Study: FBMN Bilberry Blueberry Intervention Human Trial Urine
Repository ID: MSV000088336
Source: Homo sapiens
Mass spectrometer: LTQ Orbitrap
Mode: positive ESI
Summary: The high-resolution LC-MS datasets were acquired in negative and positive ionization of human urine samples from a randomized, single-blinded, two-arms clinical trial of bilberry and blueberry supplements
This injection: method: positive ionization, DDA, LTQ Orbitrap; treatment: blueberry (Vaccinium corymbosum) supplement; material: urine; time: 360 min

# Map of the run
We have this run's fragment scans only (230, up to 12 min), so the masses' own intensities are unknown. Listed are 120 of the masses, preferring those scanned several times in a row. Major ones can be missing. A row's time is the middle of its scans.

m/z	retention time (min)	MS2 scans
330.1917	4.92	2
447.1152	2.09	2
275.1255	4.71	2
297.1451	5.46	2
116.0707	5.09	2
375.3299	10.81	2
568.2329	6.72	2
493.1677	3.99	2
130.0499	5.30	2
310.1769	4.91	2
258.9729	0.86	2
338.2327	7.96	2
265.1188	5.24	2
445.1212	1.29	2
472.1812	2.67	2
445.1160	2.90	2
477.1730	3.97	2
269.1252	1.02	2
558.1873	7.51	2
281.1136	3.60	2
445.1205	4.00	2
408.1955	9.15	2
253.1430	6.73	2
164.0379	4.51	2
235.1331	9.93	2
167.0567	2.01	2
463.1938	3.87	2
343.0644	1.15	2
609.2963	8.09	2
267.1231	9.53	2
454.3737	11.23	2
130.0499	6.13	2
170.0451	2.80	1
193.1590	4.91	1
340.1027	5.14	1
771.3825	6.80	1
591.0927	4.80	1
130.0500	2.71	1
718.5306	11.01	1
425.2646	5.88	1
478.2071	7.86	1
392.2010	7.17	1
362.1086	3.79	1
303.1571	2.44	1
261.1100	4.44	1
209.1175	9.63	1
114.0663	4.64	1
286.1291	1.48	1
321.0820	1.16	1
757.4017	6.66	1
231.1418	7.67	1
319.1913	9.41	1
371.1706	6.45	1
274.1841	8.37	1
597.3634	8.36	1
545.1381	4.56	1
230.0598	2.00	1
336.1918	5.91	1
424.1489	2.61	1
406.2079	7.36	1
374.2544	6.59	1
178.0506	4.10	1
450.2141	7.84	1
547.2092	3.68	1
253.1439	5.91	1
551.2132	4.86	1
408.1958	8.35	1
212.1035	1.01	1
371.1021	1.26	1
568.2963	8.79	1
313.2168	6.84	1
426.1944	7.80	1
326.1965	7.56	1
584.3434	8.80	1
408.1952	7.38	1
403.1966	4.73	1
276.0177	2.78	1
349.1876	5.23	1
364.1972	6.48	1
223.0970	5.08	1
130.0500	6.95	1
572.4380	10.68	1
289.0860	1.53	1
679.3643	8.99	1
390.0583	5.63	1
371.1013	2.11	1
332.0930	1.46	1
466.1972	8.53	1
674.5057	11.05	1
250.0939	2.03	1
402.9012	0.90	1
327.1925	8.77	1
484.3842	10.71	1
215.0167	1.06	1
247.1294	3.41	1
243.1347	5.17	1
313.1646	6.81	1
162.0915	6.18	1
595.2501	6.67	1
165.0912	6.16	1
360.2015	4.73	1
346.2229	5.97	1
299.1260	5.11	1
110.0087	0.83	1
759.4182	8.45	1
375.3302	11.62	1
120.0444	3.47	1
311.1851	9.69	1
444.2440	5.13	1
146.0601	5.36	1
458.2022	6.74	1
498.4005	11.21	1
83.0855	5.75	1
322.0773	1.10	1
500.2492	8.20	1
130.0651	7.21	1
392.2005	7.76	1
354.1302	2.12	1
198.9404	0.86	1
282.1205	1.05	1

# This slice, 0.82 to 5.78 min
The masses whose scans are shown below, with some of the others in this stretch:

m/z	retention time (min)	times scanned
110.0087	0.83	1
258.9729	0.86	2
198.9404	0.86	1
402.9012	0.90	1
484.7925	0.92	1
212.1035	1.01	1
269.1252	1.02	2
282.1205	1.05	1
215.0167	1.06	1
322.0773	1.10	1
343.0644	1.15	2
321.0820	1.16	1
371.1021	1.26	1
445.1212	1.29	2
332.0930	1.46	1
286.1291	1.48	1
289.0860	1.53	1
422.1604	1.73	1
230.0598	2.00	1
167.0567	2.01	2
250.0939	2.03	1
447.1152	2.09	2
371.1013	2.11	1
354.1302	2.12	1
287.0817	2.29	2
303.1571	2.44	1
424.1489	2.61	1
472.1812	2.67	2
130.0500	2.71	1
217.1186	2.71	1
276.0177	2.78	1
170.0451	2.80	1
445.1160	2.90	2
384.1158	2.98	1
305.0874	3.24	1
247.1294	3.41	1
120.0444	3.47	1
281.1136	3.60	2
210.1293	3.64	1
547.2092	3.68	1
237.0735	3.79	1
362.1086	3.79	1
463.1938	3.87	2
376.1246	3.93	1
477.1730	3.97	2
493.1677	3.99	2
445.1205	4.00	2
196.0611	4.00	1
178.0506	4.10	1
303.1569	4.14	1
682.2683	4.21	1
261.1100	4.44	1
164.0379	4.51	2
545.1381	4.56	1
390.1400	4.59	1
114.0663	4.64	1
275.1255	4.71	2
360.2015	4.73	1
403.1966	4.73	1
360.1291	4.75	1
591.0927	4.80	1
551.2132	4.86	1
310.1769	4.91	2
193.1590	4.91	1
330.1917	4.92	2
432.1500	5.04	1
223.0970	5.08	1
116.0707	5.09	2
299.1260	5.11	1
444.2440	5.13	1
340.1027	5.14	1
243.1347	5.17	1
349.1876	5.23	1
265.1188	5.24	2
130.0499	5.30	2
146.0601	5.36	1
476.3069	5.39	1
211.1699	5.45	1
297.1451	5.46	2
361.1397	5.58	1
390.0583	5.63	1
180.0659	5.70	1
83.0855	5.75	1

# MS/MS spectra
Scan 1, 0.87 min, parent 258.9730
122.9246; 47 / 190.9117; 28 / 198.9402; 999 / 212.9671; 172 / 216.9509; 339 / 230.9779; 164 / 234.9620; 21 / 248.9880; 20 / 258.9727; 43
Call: Reads as inorganic or metal-containing ion. Estimated probability 0.80.

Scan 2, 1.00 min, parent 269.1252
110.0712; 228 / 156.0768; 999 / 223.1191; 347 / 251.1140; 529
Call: Likely formula C11H16N4O4 ([M+H]+, ion C11H17N4O4+). Estimated probability 0.80.
Peak formulas, by exact mass:
  110.0712 C5H8N3+
  156.0768 C6H10N3O2+
  223.1191 C10H15N4O2+ (CH2O2 lost)
  251.1140 C11H15N4O3+ (H2O lost)

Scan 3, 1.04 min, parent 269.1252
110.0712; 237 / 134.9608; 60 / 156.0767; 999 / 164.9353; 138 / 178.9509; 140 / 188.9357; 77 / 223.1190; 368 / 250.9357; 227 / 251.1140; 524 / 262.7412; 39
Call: Likely formula C11H16N4O4 ([M+H]+, ion C11H17N4O4+). Estimated probability 0.98. Likely class: Carboxylic acids and derivatives.
Possible structures for C11H16N4O4 [M+H]+ (probability):
  Hydroxyprolyl-Histidine, O=C(O)C(Cc1cnc[nH]1)NC(=O)C1CC(O)CN1, p=6%
  N-Acetyl-L-carnosine, CC(=O)NCCC(=O)NC(Cc1cnc[nH]1)C(=O)O, p=4%
  other, p=90%
Peak formulas, by exact mass:
  110.0712 C5H8N3+
  156.0767 C6H10N3O2+
  223.1190 C10H15N4O2+ (CH2O2 lost)
  251.1140 C11H15N4O3+ (H2O lost)

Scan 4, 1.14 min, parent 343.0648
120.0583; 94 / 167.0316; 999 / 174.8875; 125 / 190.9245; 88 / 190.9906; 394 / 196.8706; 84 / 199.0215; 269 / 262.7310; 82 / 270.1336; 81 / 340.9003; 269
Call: Ion formula probably C12H16NaO10+. This scan alone may not settle the call. Estimated probability 0.68.
Peak formulas, by exact mass:
  167.0316 C6H8NaO4+
  199.0215 C6H8NaO6+

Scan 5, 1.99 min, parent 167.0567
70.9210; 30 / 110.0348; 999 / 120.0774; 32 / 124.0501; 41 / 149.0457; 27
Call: Likely formula C6H6N4O2 ([M+H]+, ion C6H7N4O2+). Estimated probability 1.00.
Possible structures for C6H6N4O2 [M+H]+ (probability):
  1-Methylxanthine, Cn1c(=O)[nH]c2nc[nH]c2c1=O, p=33%
  3-imino-5-methylpyrrolo[3,4-c]pyrazole-4,6-diol, Cn1c(O)c2c(c1O)C(=N)N=N2, p=6%
  2-methoxy-1,7-dihydropurin-6-one, COc1nc2nc[nH]c2c(=O)[nH]1, p=3%
  other, p=58%
Peak formulas, by exact mass:
  110.0348 C4H4N3O+ (C2H3NO lost)
  124.0501 C5H6N3O+ (HNCO lost)

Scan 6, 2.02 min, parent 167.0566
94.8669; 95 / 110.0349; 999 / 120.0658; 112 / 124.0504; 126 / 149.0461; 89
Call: Likely formula C6H6N4O2 ([M+H]+, ion C6H7N4O2+). Estimated probability 0.91.
Possible structures for C6H6N4O2 [M+H]+ (probability):
  1-Methylxanthine, Cn1c(=O)[nH]c2nc[nH]c2c1=O, p=32%
  other, p=68%
Peak formulas, by exact mass:
  110.0349 C4H4N3O+ (C2H3NO lost)
  124.0504 C5H6N3O+ (HNCO lost)
  149.0461 C6H5N4O+ (H2O lost)

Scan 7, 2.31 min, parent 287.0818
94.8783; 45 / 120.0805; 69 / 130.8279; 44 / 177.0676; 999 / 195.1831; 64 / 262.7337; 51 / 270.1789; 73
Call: Candidate ion formulas, none certain: C16H16O3P+, score 0.11. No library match.

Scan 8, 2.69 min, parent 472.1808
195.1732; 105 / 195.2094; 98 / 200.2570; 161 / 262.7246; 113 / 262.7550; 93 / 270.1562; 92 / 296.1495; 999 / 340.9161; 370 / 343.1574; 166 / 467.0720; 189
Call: Ion formula probably C21H30NO11+. Estimated probability 0.57.
Peak formulas, by exact mass:
  195.1732 C13H23O+
  296.1495 C15H22NO5+

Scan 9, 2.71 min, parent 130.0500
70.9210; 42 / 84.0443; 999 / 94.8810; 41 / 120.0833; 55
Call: Composition C5H8NO3+; not identified further. Estimated probability 1.00.
Possible structures (probability):
  glutamic acid, NC(CCC(=O)O)C(=O)O as [M+H-H2O]+, p=20%
  Pyroglutamic acid, O=C1CCC(C(=O)O)N1 as [M+H]+, p=11%
  4-hydroxy-2,3-dihydro-1H-pyrrole-2-carboxylic acid, O=C(O)C1CC(O)=CN1 as [M+H]+, p=7%
  3,4-dihydro-2H-1,4-oxazine-3-carboxylic acid, O=C(O)C1COC=CN1 as [M+H]+, p=7%
  1-formylazetidine-2-carboxylic acid, O=CN1CCC1C(=O)O as [M+H]+, p=6%
  other, p=49%
Peak formulas, by exact mass:
  84.0443 C4H6NO+ (CH2O2 lost)

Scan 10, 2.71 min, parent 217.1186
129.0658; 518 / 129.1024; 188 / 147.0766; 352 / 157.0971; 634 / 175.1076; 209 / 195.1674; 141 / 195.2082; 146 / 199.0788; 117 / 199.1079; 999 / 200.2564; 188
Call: Likely formula C9H16N2O4 ([M+H]+, ion C9H17N2O4+). Estimated probability 1.00.
Possible structures for C9H16N2O4 [M+H]+ (probability):
  butyrylglutamine, CCCC(=O)NC(CCC(N)=O)C(=O)O, p=9%
  N-acetyltheanine, CCNC(=O)CCC(NC(C)=O)C(=O)O, p=4%
  other, p=87%
Peak formulas, by exact mass:
  129.0658 C5H9N2O2+ (C4H8O2 lost)
  129.1024 C6H13N2O+ (C3H4O3 lost)
  147.0766 C5H11N2O3+ (C4H6O lost)
  157.0971 C7H13N2O2+ (C2H4O2 lost)
  175.1076 C7H15N2O3+ (C2H2O lost)
  199.1079 C9H15N2O3+ (H2O lost)

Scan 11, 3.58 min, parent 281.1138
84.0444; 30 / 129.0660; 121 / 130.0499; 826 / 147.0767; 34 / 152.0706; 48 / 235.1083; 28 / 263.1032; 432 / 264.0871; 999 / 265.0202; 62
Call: Likely formula C13H16N2O5 ([M+H]+, ion C13H17N2O5+).

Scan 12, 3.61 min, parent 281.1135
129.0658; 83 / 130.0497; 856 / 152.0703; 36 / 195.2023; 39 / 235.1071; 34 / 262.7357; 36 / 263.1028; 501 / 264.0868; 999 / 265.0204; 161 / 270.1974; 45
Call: Likely formula C13H16N2O5 ([M+H]+, ion C13H17N2O5+). Estimated probability 0.98. Likely class: Carboxylic acids and derivatives.
Peak formulas, by exact mass:
  129.0658 C5H9N2O2+
  130.0497 C5H8NO3+
  263.1028 C13H15N2O4+ (H2O lost)
  264.0868 C13H14NO5+ (NH3 lost)

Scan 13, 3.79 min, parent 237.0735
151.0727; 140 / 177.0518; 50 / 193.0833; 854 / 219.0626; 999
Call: Precursor loses H2O to 219.0626, CO2 to 193.0833, C3H2O3 to 151.0727. No formula scored well. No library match.

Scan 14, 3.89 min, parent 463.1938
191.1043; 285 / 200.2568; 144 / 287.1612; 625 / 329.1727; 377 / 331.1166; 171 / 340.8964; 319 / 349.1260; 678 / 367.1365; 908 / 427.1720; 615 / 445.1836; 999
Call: Precursor loses H2O to 445.1836, 2 H2O to 427.1720, C6H8O6 to 287.1612. Candidate ion formulas, none certain: C18H32N4O8P+, score 0.17. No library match.

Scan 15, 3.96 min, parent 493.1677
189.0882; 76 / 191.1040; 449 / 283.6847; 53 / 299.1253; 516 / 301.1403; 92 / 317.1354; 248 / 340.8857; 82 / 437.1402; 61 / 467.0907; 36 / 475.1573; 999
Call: Precursor loses H2O to 475.1573, C6H8O6 to 317.1354. Candidate ion formulas, none certain: C22H30NaO11+, score 0.86. If right, neutral C22H30O11, [M+Na]+. Assuming C22H30NaO11+: fragments: 475.1573 C22H28NaO10+, 437.1402 C19H26NaO10+, 317.1354 C16H22NaO5+, 301.1403 C16H22NaO4+, 299.1253 C16H20NaO4+, 191.1040 C10H16NaO2+, 189.0882 C10H14NaO2+. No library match.

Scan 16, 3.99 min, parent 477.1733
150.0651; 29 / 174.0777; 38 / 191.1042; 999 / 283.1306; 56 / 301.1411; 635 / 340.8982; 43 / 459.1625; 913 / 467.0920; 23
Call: Ion formula probably C22H30NaO10+. This scan alone may not settle the call. Estimated probability 0.76.
Peak formulas, by exact mass:
  191.1042 C10H16NaO2+
  283.1306 C16H20NaO3+
  301.1411 C16H22NaO4+
  459.1625 C22H28NaO9+ (H2O lost)

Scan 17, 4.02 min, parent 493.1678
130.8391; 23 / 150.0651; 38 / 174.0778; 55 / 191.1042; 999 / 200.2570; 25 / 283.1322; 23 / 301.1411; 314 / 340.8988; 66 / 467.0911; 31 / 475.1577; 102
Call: Precursor loses H2O to 475.1577. Candidate ion formulas, none certain: C22H30NaO11+, score 0.76. If right, neutral C22H30O11, [M+Na]+. Assuming C22H30NaO11+: assigned product ions: 475.1577 C22H28NaO10+, 301.1411 C16H22NaO4+, 191.1042 C10H16NaO2+. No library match.

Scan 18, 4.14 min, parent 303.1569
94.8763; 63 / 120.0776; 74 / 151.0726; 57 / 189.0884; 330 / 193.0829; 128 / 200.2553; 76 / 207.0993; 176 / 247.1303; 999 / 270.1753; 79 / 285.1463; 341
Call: Precursor loses H2O to 285.1463. Candidate ion formulas, none certain: C16H24NaO4+, score 0.15. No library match.

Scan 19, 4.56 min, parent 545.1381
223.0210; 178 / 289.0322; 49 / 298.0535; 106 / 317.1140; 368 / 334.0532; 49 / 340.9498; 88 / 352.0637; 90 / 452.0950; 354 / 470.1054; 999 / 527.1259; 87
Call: Likely formula C21H28N4O9S2 ([M+H]+, ion C21H29N4O9S2+). Estimated probability 0.87.
Possible structures for C21H28N4O9S2 [M+H]+ (probability):
  NC(CSSCC(NC(=O)CCC(NC(=O)Cc1ccccc1)C(=O)O)C(=O)NCC(=O)O)C(=O)O (in silico), p=17%
  other, p=83%
Peak formulas, by exact mass:
  317.1140 C17H21N2S2+
  452.0950 C19H22N3O6S2+ (C2H7NO3 lost)
  527.1259 C21H27N4O8S2+ (H2O lost)

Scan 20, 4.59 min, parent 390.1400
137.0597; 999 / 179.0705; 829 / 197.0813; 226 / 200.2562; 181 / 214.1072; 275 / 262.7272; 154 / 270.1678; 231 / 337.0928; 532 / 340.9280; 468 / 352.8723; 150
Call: Composition C16H24NO10+; not identified further. This scan alone may not settle the call. Estimated probability 0.95.
Peak formulas, by exact mass:
  137.0597 C8H9O2+
  179.0705 C10H11O3+
  197.0813 C10H13O4+
  214.1072 C10H16NO4+

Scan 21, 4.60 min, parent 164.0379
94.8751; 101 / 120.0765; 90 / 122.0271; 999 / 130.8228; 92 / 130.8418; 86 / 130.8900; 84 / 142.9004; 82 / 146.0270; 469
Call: Likely formula C5H9NO3S ([M+H]+, ion C5H10NO3S+). Estimated probability 0.78.
Possible structures for C5H9NO3S [M+H]+ (probability):
  N-acetyl-l-cysteine, CC(=O)NC(CS)C(=O)O, p=47%
  other, p=53%
Peak formulas, by exact mass:
  122.0271 C3H8NO2S+ (C2H2O lost)
  146.0270 C5H8NO2S+ (H2O lost)

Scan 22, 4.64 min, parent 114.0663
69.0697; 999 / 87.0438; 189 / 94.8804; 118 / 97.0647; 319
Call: Composition C4H8N3O+; not identified further. This scan alone may not settle the call. Some main peaks are unassigned, so the spectrum may be mixed.

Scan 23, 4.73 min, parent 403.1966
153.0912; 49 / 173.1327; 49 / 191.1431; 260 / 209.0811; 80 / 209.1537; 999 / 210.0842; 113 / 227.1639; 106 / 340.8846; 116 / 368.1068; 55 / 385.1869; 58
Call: Ion formula probably C19H31O9+. Estimated probability 0.87.
Peak formulas, by exact mass:
  153.0912 C9H13O2+
  173.1327 C13H17+
  191.1431 C13H19O+
  209.0811 C11H13O4+
  209.1537 C13H21O2+
  227.1639 C13H23O3+

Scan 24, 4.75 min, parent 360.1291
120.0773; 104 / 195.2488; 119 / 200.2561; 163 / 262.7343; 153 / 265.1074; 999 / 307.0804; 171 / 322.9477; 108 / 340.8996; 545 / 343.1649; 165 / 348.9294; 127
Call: Composition C15H22NO9+; not identified further. This scan alone may not settle the call. Some main peaks are unassigned, so the spectrum may be mixed.

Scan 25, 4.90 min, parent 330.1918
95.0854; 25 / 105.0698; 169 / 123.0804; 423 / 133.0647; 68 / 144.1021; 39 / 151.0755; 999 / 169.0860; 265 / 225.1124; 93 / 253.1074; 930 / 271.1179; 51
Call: Composition C16H28NO6+; not identified further. Estimated probability 1.00.
Peak formulas, by exact mass:
  105.0698 C8H9+
  123.0804 C8H11O+
  133.0647 C9H9O+
  151.0755 C9H11O2+
  169.0860 C9H13O3+
  225.1124 C12H17O4+
  253.1074 C13H17O5+
  271.1179 C13H19O6+ (C3H9N lost)

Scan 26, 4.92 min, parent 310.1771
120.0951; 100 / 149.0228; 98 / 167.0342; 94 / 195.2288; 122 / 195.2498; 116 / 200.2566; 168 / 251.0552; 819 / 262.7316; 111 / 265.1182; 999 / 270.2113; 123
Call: Precursor loses C2H7N to 265.1182. No formula scored well. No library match.

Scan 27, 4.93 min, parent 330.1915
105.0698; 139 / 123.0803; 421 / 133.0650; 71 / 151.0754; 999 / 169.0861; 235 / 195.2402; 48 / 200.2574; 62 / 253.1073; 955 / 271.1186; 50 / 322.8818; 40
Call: Composition C16H28NO6+; not identified further. Estimated probability 1.00.
Peak formulas, by exact mass:
  105.0698 C8H9+
  123.0803 C8H11O+
  133.0650 C9H9O+
  151.0754 C9H11O2+
  169.0861 C9H13O3+
  253.1073 C13H17O5+

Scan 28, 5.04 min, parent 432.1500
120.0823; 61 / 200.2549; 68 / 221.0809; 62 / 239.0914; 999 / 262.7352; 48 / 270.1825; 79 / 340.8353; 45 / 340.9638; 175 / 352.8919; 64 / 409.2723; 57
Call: Ion formula probably C18H26NO11+. Estimated probability 0.62.
Peak formulas, by exact mass:
  221.0809 C12H13O4+
  239.0914 C12H15O5+

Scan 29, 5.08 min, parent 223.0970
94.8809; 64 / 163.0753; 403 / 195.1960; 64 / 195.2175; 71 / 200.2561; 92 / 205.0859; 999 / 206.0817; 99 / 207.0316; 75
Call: Ion formula probably C12H15O4+. Estimated probability 0.65.
Peak formulas, by exact mass:
  163.0753 C10H11O2+ (C2H4O2 lost)
  205.0859 C12H13O3+ (H2O lost)

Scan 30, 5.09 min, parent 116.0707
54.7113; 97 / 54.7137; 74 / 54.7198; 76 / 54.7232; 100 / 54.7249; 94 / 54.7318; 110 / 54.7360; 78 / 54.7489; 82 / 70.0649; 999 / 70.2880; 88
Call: Likely formula C5H9NO2 ([M+H]+, ion C5H10NO2+). This scan alone may not settle the call. Estimated probability 0.88.
Possible structures for C5H9NO2 [M+H]+ (probability):
  Proline, O=C(O)C1CCCN1, p=33%
  Allylglycine, C=CCC(N)C(=O)O, p=4%
  other, p=63%
Peak formulas, by exact mass:
  70.0649 C4H8N+ (CH2O2 lost)

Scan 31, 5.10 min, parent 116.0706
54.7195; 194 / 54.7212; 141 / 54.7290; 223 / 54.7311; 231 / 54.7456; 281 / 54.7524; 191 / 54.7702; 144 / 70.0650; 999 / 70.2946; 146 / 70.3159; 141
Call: Composition C5H10NO2+; not identified further. This scan alone may not settle the call. Some main peaks are unassigned, so the spectrum may be mixed.

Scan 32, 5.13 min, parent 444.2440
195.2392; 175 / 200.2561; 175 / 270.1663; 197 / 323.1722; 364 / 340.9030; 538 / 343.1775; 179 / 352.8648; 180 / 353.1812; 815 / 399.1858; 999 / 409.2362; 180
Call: Precursor loses C2H7N to 399.1858, C3H9NO2 to 353.1812. No formula scored well. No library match.

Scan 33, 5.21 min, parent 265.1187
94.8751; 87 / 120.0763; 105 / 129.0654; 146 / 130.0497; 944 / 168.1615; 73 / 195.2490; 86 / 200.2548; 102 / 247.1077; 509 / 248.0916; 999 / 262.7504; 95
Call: Likely Phenylacetylglutamine, NC(=O)CCC(NC(=O)Cc1ccccc1)C(=O)O (C13H16N2O4, [M+H]+). Estimated probability 0.81. Likely class: Carboxylic acids and derivatives.
Possible structures for C13H16N2O4 [M+H]+ (probability):
  Phenylacetylglutamine, NC(=O)CCC(NC(=O)Cc1ccccc1)C(=O)O, p=81%
  other, p=19%
Peak formulas, by exact mass:
  129.0654 C5H9N2O2+
  130.0497 C5H8NO3+
  247.1077 C13H15N2O3+ (H2O lost)
  248.0916 C13H14NO4+ (NH3 lost)

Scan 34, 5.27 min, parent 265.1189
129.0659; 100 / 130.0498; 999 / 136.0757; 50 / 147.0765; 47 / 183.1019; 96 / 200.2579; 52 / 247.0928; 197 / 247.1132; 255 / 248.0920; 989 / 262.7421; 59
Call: Likely Phenylacetylglutamine, NC(=O)CCC(NC(=O)Cc1ccccc1)C(=O)O (C13H16N2O4, [M+H]+). Estimated probability 0.81.
Possible structures for C13H16N2O4 [M+H]+ (probability):
  Phenylacetylglutamine, NC(=O)CCC(NC(=O)Cc1ccccc1)C(=O)O, p=81%
  other, p=19%
Peak formulas, by exact mass:
  129.0659 C5H9N2O2+
  130.0498 C5H8NO3+
  136.0757 C8H10NO+
  147.0765 C5H11N2O3+
  183.1019 C10H15O3+ (C3H2N2O lost)
  248.0920 C13H14NO4+ (NH3 lost)

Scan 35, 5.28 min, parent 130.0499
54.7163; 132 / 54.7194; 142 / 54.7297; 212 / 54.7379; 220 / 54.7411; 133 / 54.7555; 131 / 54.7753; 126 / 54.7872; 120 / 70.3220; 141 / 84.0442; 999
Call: Composition C5H8NO3+; not identified further. This scan alone may not settle the call. Some main peaks are unassigned, so the spectrum may be mixed.

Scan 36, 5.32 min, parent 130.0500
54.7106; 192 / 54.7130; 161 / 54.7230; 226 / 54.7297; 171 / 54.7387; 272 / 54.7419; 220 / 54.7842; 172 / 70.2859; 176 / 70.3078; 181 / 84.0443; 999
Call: Composition C5H8NO3+; not identified further. May be an in-source fragment. Some main peaks are unassigned, so the spectrum may be mixed.

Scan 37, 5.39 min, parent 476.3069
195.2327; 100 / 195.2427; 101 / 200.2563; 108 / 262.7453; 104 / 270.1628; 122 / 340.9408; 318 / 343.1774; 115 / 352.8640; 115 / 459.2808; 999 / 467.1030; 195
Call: Ion formula probably C21H42N5O7+.

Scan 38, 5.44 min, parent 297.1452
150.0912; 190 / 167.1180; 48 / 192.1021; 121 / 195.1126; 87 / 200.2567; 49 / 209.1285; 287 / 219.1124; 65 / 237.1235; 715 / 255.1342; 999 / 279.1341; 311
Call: Likely formula C14H20N2O5 ([M+H]+, ion C14H21N2O5+). Estimated probability 0.97. Likely class: Carboxylic acids and derivatives.
Peak formulas, by exact mass:
  150.0912 C9H12NO+
  167.1180 C9H15N2O+
  192.1021 C11H14NO2+
  195.1126 C10H15N2O2+
  209.1285 C11H17N2O2+ (C3H4O3 lost)
  219.1124 C12H15N2O2+ (C2H6O3 lost)
  237.1235 C12H17N2O3+ (C2H4O2 lost)
  255.1342 C12H19N2O4+ (C2H2O lost)
  279.1341 C14H19N2O4+ (H2O lost)

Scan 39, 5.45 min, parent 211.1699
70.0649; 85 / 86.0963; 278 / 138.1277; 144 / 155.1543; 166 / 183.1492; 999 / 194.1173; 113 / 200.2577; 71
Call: No formula scored well. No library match.

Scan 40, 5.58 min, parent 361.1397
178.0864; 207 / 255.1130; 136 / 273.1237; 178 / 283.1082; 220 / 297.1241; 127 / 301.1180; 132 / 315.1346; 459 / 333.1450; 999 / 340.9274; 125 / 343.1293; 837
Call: Likely formula C18H20N2O6 ([M+H]+, ion C18H21N2O6+).

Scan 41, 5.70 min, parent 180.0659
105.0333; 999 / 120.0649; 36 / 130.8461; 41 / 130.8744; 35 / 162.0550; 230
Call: Ion formula probably C9H10NO3+. Estimated probability 0.80.
Peak formulas, by exact mass:
  105.0333 C7H5O+ (C2H5NO2 lost)
  162.0550 C9H8NO2+ (H2O lost)

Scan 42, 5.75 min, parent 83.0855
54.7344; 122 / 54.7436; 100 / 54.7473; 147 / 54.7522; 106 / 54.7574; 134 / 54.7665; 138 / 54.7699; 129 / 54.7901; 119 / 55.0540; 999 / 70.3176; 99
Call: Composition C6H11+; not identified further. This scan alone may not settle the call. Estimated probability 0.97.
Peak formulas, by exact mass:
  55.0540 C4H7+ (C2H4 lost)

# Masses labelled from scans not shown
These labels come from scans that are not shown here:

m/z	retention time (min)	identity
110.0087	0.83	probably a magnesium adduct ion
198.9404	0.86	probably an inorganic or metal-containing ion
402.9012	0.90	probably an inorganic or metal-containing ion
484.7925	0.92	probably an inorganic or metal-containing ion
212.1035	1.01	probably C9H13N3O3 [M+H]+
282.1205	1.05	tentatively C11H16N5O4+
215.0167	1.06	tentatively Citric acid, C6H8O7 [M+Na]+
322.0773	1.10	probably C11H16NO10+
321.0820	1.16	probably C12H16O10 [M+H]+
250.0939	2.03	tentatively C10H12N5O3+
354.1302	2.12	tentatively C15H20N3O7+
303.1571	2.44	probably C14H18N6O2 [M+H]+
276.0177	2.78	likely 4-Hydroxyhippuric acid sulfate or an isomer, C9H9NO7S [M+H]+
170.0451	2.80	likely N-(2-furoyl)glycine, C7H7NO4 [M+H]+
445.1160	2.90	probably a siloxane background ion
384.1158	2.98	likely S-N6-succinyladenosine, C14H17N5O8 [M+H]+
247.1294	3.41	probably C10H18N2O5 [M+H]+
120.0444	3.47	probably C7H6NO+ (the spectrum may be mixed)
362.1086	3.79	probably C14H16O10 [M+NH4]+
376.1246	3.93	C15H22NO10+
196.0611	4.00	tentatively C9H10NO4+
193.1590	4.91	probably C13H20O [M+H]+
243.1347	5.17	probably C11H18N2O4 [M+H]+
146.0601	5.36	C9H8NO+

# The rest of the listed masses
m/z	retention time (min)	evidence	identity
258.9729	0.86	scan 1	probably an inorganic or metal-containing ion
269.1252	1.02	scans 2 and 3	probably C11H16N4O4 [M+H]+
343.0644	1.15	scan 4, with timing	probably [M+Na]+ of the molecule that gives 321.0820 (C12H16O10)
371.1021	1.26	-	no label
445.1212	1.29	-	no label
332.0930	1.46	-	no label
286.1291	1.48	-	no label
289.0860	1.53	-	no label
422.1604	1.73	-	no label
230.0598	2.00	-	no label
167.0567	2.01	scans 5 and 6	probably C6H6N4O2 [M+H]+
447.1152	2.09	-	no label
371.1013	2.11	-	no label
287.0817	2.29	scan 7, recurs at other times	no label (perhaps background, or a peak's tail)
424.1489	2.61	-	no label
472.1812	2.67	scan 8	tentatively C21H30NO11+
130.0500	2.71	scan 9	C5H8NO3+
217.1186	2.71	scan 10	probably C9H16N2O4 [M+H]+
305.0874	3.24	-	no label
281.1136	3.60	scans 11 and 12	probably C13H16N2O5 [M+H]+
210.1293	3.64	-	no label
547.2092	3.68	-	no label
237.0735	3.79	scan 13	no label
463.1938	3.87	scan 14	no label
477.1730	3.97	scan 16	tentatively C22H30NaO10+
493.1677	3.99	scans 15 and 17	no label
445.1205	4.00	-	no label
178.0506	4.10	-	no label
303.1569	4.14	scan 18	no label
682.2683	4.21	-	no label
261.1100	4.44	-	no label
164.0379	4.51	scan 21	probably C5H9NO3S [M+H]+
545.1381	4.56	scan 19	probably C21H28N4O9S2 [M+H]+
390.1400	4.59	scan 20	probably C16H24NO10+
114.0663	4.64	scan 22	probably C4H8N3O+ (the spectrum may be mixed)
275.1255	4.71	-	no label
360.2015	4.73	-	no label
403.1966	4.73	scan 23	tentatively C19H31O9+
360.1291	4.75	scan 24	probably C15H22NO9+ (the spectrum may be mixed)
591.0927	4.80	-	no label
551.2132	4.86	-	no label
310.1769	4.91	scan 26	no label
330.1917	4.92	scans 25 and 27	C16H28NO6+
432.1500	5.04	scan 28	tentatively C18H26NO11+
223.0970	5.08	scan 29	tentatively C12H15O4+
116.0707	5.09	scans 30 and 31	probably C5H9NO2 [M+H]+
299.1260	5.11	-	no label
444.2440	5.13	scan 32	no label
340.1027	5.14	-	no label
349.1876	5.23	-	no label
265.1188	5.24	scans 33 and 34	likely Phenylacetylglutamine, C13H16N2O4 [M+H]+
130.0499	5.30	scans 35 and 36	probably C5H8NO3+ (the spectrum may be mixed)
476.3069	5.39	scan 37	tentatively C21H42N5O7+
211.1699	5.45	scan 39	no label
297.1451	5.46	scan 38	probably C14H20N2O5 [M+H]+
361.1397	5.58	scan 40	probably C18H20N2O6 [M+H]+
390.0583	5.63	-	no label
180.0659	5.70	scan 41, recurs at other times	tentatively C9H10NO3+ (perhaps background, or a peak's tail)
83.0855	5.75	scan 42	probably C6H11+

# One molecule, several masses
- At 1.16 min, 2 masses probably come from one molecule, C12H16O10: 321.0820 [M+H]+ and 343.0644 [M+Na]+.